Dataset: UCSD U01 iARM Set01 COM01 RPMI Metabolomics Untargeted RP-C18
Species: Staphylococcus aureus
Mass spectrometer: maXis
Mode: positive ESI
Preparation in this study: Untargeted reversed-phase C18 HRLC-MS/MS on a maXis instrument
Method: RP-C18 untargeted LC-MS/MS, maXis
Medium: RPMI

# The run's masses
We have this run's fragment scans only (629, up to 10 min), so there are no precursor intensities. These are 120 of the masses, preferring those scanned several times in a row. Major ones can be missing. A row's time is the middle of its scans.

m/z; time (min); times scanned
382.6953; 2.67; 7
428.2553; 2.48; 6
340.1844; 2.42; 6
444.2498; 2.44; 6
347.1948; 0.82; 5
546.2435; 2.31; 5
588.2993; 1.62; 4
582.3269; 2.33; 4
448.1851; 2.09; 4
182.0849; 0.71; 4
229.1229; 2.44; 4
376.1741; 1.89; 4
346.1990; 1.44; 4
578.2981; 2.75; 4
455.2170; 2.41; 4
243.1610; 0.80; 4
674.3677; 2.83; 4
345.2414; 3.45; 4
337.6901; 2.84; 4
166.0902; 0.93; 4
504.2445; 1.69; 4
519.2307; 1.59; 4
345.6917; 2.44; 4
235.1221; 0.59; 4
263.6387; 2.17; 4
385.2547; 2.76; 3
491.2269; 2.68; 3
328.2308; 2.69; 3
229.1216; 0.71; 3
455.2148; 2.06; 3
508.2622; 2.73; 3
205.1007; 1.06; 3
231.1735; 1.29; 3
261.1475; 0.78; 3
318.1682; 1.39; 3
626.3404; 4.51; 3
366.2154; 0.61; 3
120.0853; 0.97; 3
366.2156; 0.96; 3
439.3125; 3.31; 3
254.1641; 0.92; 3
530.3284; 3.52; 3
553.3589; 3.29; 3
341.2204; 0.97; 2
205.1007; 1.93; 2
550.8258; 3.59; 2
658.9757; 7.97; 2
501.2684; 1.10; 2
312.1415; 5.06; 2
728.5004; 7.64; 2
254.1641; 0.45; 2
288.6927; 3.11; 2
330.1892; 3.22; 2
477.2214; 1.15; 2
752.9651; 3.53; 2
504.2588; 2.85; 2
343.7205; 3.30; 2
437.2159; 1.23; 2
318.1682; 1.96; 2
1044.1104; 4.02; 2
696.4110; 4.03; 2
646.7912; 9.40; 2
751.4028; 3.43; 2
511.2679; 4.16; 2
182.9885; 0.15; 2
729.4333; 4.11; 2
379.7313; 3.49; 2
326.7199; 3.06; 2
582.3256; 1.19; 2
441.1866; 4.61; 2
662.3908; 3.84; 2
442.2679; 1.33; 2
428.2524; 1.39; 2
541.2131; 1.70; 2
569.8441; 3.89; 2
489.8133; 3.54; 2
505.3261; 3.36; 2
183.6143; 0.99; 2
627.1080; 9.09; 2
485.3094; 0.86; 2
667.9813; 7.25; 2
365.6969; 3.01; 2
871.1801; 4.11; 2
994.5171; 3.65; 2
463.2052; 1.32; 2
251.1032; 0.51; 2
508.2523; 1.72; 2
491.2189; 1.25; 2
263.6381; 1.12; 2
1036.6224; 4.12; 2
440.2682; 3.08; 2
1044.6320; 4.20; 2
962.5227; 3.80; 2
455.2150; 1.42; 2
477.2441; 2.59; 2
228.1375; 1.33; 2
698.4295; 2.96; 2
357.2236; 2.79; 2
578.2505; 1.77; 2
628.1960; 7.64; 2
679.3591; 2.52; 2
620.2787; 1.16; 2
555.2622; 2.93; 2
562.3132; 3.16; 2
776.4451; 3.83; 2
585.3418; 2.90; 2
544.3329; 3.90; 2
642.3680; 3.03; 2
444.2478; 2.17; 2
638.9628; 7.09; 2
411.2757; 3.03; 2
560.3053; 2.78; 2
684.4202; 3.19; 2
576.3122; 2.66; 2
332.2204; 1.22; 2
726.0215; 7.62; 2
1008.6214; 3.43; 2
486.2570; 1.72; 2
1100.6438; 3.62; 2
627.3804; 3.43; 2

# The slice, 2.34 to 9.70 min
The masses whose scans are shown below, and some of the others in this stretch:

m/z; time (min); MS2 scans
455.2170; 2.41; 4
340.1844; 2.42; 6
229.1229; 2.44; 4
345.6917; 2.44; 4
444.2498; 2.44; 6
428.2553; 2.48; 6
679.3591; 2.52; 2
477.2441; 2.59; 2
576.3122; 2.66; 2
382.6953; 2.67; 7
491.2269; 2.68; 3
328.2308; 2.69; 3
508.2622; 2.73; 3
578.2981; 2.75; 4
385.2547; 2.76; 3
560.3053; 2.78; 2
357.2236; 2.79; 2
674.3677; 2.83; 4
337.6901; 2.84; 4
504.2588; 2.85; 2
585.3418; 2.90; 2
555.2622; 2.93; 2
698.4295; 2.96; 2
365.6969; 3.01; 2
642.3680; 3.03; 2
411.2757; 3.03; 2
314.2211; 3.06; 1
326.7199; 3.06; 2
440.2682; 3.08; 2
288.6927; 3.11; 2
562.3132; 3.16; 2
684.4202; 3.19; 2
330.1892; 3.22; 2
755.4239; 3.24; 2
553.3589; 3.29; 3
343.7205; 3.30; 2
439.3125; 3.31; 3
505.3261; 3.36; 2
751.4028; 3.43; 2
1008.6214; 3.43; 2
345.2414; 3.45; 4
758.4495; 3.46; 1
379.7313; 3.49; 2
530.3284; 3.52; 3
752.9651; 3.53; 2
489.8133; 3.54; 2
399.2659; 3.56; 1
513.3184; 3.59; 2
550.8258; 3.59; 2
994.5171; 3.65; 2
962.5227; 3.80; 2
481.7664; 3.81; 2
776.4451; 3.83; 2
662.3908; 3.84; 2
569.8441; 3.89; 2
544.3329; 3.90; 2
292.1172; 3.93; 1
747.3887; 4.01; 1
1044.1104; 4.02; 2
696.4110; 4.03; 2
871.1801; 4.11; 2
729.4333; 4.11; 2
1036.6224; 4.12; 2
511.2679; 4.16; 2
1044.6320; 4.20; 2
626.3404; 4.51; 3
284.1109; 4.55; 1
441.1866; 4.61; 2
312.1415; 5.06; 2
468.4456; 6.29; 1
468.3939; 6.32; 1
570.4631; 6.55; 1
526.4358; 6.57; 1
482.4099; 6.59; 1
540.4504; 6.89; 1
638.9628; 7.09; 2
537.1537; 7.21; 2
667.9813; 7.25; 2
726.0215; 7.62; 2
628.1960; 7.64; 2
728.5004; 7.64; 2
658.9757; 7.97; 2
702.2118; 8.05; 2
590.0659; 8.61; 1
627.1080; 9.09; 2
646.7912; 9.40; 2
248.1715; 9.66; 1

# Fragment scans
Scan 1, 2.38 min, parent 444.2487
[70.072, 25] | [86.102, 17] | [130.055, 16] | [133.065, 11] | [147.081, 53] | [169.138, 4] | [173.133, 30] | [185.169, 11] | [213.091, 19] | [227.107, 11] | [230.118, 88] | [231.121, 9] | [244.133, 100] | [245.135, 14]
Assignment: Ion C19H34N5O7+, likely [M+H]+ of C19H33N5O7; structure open. A better scan would help confirm this. Confidence 0.91.
Peaks:
244.133 C15H18NO2+
230.118 C14H16NO2+
227.107 C15H15O2+
213.091 C14H13O2+
173.133 C13H17+
147.081 C10H11O+
133.065 C9H9O+
Chance of each structure for C19H33N5O7 [M+H]+:
CCC(C)C(NC(=O)C(N)CO)C(=O)N1CCCC1C(=O)NC(CCC(N)=O)C(=O)O (in silico), p=0.11
CC(C)CC(NC(=O)C(N)CO)C(=O)N1CCCC1C(=O)NC(CCC(N)=O)C(=O)O (in silico), p=0.06
not listed, p=0.83

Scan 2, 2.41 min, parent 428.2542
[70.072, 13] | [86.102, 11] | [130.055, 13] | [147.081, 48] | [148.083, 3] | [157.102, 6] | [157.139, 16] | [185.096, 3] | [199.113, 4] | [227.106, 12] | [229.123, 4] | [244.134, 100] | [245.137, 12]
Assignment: Tentative composition C19H34N5O6+. Much of the strong signal is not assigned to this ion.

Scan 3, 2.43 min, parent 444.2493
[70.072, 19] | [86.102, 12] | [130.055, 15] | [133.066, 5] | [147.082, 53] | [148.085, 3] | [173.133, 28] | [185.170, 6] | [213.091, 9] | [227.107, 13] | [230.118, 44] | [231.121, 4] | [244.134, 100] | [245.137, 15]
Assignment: Ion C19H34N5O7+, likely [M+H]+ of C19H33N5O7; structure open. A better scan would help confirm this. Confidence 0.76.
Peaks:
244.134 C15H18NO2+
230.118 C14H16NO2+
227.107 C15H15O2+
213.091 C14H13O2+
173.133 C13H17+
147.082 C10H11O+
133.066 C9H9O+
Chance of each structure for C19H33N5O7 [M+H]+:
CCC(C)C(NC(=O)C(N)CO)C(=O)N1CCCC1C(=O)NC(CCC(N)=O)C(=O)O (in silico), p=0.09
CC(C)CC(NC(=O)C(N)CO)C(=O)N1CCCC1C(=O)NC(CCC(N)=O)C(=O)O (in silico), p=0.05
not listed, p=0.86

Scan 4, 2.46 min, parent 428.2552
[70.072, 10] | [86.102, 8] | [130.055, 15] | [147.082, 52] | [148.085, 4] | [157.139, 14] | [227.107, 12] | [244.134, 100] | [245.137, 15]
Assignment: Tentative composition C19H34N5O6+. Much of the strong signal is not assigned to this ion.

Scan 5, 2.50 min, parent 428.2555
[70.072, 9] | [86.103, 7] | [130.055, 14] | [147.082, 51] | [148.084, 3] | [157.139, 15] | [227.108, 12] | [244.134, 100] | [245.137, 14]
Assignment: Tentative composition C19H34N5O6+. Much of the strong signal is not assigned to this ion.

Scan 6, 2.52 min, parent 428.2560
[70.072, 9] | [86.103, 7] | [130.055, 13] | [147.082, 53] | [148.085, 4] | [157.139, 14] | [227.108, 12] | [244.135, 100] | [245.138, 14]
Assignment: Tentative composition C19H34N5O6+. Much of the strong signal is not assigned to this ion.

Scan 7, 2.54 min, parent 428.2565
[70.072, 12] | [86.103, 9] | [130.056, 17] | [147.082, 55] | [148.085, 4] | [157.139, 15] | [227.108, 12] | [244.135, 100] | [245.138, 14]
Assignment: Tentative composition C19H34N5O6+. Much of the strong signal is not assigned to this ion.

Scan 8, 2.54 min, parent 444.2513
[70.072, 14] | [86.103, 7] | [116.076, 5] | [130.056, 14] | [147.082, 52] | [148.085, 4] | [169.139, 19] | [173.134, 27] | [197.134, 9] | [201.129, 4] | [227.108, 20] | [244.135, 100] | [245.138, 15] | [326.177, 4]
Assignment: Tentative composition C19H34N5O7+. A better scan would help confirm this. Confidence 0.65.
Peaks:
244.135 C15H18NO2+
227.108 C15H15O2+
201.129 C14H17O+
197.134 C15H17+
173.134 C13H17+
147.082 C10H11O+
Chance of each structure for C19H33N5O7 [M+H]+:
CCC(C)C(NC(=O)C(N)CO)C(=O)N1CCCC1C(=O)NC(CCC(N)=O)C(=O)O (in silico), p=0.08
CC(C)CC(NC(=O)C(N)CO)C(=O)N1CCCC1C(=O)NC(CCC(N)=O)C(=O)O (in silico), p=0.04
not listed, p=0.88

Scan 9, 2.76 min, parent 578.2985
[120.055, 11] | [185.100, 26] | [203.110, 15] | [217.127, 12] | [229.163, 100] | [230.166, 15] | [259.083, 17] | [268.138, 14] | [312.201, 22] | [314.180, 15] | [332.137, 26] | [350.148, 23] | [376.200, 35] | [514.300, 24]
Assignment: Tentative composition C24H44N5O11+. Another ion of the same compound would help confirm this.

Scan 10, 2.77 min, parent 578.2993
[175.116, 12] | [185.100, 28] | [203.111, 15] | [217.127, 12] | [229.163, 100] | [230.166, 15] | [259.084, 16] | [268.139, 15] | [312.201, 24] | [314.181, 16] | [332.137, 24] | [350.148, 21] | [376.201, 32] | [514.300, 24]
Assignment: Tentative composition C24H44N5O11+. Another ion of the same compound would help confirm this.

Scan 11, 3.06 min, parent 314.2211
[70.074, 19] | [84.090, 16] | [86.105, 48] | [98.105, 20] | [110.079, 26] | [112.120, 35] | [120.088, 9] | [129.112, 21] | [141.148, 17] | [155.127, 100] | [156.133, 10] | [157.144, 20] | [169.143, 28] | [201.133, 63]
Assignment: No confident match or formula.

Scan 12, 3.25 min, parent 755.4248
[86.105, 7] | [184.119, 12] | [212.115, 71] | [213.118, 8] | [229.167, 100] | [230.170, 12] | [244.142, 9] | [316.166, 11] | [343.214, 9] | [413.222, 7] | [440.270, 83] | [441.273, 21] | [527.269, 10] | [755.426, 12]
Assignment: Ranked ion formulas (unconfirmed): C40H59N4O10+, score 0.11.

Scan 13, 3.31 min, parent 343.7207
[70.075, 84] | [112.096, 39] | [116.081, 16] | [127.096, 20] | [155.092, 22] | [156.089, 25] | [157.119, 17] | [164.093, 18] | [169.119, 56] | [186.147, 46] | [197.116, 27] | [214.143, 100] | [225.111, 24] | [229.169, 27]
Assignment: No annotation.

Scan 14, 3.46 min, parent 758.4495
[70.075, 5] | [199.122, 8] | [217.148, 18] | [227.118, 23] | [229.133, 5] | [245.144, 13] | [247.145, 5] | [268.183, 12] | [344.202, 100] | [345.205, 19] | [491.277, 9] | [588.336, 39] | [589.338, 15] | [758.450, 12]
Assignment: Ranked ion formulas (unconfirmed): C42H64NO11+, score 0.16.

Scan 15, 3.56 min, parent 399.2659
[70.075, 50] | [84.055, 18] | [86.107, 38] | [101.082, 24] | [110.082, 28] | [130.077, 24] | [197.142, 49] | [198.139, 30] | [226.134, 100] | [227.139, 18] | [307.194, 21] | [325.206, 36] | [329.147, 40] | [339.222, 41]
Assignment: Unknown.

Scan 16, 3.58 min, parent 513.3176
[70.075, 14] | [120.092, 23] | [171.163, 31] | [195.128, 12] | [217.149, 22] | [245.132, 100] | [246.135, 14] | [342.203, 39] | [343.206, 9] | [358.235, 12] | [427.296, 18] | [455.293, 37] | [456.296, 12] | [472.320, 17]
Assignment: Ranked ion formulas (unconfirmed): C26H45N2O8+, score 0.09.

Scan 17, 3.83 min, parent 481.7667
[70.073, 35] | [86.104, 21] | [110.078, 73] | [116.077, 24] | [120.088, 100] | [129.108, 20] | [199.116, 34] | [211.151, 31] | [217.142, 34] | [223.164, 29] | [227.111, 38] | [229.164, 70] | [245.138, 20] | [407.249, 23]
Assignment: Unknown.

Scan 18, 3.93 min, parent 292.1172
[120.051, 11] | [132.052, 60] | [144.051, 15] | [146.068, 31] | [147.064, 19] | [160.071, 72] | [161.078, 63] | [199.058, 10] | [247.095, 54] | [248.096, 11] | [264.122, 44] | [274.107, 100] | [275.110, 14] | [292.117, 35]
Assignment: Neutral losses: H2O to 274.107, CO to 264.122, CH3NO to 247.095.

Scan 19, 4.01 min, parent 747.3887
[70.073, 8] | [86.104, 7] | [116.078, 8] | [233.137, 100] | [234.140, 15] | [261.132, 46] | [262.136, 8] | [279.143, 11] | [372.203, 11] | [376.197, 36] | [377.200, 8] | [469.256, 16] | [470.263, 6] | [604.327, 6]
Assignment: Unknown.

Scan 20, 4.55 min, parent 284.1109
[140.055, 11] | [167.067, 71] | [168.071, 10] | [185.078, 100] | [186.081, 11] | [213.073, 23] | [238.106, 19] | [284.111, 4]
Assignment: Neutral losses: CH2O2 to 238.106. Ranked ion formulas (unconfirmed): C11H19NNaO6+, score 0.25.

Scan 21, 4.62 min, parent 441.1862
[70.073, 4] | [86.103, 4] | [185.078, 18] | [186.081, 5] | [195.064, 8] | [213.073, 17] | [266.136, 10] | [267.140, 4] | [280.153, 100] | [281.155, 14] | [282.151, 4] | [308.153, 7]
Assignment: Not annotated.

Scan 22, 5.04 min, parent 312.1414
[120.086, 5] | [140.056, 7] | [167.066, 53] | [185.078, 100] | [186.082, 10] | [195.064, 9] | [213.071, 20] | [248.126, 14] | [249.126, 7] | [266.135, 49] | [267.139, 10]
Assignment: Neutral losses: CH2O2 to 266.135, CH2O2 + H2O to 248.126.

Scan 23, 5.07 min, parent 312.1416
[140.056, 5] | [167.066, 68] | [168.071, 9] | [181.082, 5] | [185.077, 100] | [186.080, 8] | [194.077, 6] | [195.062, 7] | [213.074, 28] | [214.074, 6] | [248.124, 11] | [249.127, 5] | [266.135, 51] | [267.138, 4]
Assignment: Neutral losses: CH2O2 to 266.135, CH2O2 + H2O to 248.124.

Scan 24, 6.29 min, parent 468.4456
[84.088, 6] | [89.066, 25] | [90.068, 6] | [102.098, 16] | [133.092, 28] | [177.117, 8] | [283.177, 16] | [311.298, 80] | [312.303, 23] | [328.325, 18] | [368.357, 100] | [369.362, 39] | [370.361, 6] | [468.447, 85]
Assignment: Tentative composition C29H58NO3+. The call may need more than this one scan.

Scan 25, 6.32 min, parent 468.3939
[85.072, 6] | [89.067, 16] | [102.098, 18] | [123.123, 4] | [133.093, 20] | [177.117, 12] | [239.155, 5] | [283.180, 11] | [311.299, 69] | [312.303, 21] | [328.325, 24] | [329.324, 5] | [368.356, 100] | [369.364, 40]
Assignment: Tentative composition C24H54NO7+. A better scan would help confirm this.

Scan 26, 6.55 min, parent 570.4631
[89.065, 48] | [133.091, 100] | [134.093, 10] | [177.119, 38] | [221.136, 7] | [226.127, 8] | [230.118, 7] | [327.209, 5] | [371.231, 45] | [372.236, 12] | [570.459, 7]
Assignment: Tentative composition C29H64NO9+. A better scan would help confirm this. Much of the strong signal is not assigned to this ion.

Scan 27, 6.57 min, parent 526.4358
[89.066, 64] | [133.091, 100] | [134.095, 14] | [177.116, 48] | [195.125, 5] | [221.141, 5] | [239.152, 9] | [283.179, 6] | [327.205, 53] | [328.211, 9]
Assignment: Tentative composition C27H60NO8+. The call may need more than this one scan. Much of the strong signal is not assigned to this ion.

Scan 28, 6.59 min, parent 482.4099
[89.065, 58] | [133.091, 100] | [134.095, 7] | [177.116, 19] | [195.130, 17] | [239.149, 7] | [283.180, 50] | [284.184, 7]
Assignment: The ion is C25H56NO7+. A better scan would help confirm this. Much of the strong signal is not assigned to this ion.

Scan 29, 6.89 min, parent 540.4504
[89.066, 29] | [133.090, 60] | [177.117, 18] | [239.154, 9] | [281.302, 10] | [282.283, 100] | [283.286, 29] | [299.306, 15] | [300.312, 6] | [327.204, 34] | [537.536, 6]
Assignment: Tentative composition C28H62NO8+. Much of the strong signal is not assigned to this ion.

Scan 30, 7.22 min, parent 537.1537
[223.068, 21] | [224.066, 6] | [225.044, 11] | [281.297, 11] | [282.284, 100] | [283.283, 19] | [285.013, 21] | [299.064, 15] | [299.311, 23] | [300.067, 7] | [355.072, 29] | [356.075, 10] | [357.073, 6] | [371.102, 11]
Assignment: Likely siloxane background ion. A better scan would help confirm this. Confidence 0.93.

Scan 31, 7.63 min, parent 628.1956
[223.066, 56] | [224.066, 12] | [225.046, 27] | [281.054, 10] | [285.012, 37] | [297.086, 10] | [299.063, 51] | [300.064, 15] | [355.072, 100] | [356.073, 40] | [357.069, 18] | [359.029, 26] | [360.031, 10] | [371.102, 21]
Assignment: Likely siloxane background ion. Confidence 0.95.

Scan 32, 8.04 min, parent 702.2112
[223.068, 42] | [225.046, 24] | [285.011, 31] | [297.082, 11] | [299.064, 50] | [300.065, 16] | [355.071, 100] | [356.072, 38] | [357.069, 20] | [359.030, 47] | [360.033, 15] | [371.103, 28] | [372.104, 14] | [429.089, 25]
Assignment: Likely siloxane background ion. Confidence 0.95.

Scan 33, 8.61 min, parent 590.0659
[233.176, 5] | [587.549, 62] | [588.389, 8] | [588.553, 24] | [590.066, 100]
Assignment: Likely inorganic or metal-containing ion. A better scan would help confirm this. Confidence 0.78.

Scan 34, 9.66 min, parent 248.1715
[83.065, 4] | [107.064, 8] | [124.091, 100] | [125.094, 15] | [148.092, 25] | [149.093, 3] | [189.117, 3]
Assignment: Tentative composition C12H19N6+. What was isolated is the M+1 isotope of that ion.

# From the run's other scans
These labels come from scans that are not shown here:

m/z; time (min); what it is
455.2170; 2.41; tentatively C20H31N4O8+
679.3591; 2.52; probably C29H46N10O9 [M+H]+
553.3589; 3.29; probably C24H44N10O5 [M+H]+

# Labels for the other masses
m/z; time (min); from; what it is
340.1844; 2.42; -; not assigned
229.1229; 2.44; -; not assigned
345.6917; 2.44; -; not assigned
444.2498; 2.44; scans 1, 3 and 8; probably C19H33N5O7 [M+H]+
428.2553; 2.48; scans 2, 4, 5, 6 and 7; tentatively C19H34N5O6+ (the spectrum may be mixed)
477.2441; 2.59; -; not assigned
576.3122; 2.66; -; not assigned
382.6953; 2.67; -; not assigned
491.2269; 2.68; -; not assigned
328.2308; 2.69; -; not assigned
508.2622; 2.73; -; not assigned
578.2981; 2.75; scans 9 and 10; tentatively C24H44N5O11+
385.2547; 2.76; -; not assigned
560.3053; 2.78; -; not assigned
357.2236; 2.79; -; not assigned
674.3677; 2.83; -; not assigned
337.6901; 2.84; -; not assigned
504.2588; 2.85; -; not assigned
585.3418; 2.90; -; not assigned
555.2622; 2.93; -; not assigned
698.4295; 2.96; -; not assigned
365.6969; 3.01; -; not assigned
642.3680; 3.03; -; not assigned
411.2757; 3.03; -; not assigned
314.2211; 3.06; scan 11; not assigned
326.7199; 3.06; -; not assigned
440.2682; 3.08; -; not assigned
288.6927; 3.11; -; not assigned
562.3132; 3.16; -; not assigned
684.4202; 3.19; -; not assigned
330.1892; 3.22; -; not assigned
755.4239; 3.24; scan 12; not assigned
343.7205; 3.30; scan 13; not assigned
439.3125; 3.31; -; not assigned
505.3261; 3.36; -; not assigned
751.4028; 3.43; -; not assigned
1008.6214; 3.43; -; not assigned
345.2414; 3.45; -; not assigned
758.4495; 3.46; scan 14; not assigned
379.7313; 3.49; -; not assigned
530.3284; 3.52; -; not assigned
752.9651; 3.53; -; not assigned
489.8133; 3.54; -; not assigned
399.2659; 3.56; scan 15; not assigned
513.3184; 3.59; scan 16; not assigned
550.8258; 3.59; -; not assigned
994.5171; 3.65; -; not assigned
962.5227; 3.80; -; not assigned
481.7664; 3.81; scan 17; not assigned
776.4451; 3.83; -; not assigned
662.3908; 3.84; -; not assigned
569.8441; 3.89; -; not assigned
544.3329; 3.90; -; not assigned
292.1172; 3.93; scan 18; not assigned
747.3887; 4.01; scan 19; not assigned
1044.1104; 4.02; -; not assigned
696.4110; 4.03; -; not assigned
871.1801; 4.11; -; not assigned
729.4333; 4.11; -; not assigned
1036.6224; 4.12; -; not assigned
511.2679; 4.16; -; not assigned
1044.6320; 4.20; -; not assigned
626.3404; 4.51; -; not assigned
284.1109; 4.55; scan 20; not assigned
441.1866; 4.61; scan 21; not assigned
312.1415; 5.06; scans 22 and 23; not assigned
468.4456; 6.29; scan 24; tentatively C29H58NO3+
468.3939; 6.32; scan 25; tentatively C24H54NO7+
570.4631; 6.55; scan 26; tentatively C29H64NO9+ (the spectrum may be mixed)
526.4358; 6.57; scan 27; tentatively C27H60NO8+ (the spectrum may be mixed)
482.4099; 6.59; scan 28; probably C25H56NO7+ (the spectrum may be mixed)
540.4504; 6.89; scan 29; tentatively C28H62NO8+ (the spectrum may be mixed)
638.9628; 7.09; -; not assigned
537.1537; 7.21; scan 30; probably a siloxane background ion
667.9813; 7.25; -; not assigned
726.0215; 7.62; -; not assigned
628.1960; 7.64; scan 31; probably a siloxane background ion
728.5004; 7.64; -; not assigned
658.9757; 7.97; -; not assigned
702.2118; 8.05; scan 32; probably a siloxane background ion
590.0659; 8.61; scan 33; probably an inorganic or metal-containing ion
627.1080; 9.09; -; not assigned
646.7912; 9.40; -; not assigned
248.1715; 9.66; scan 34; perhaps an isotope peak of C12H19N6+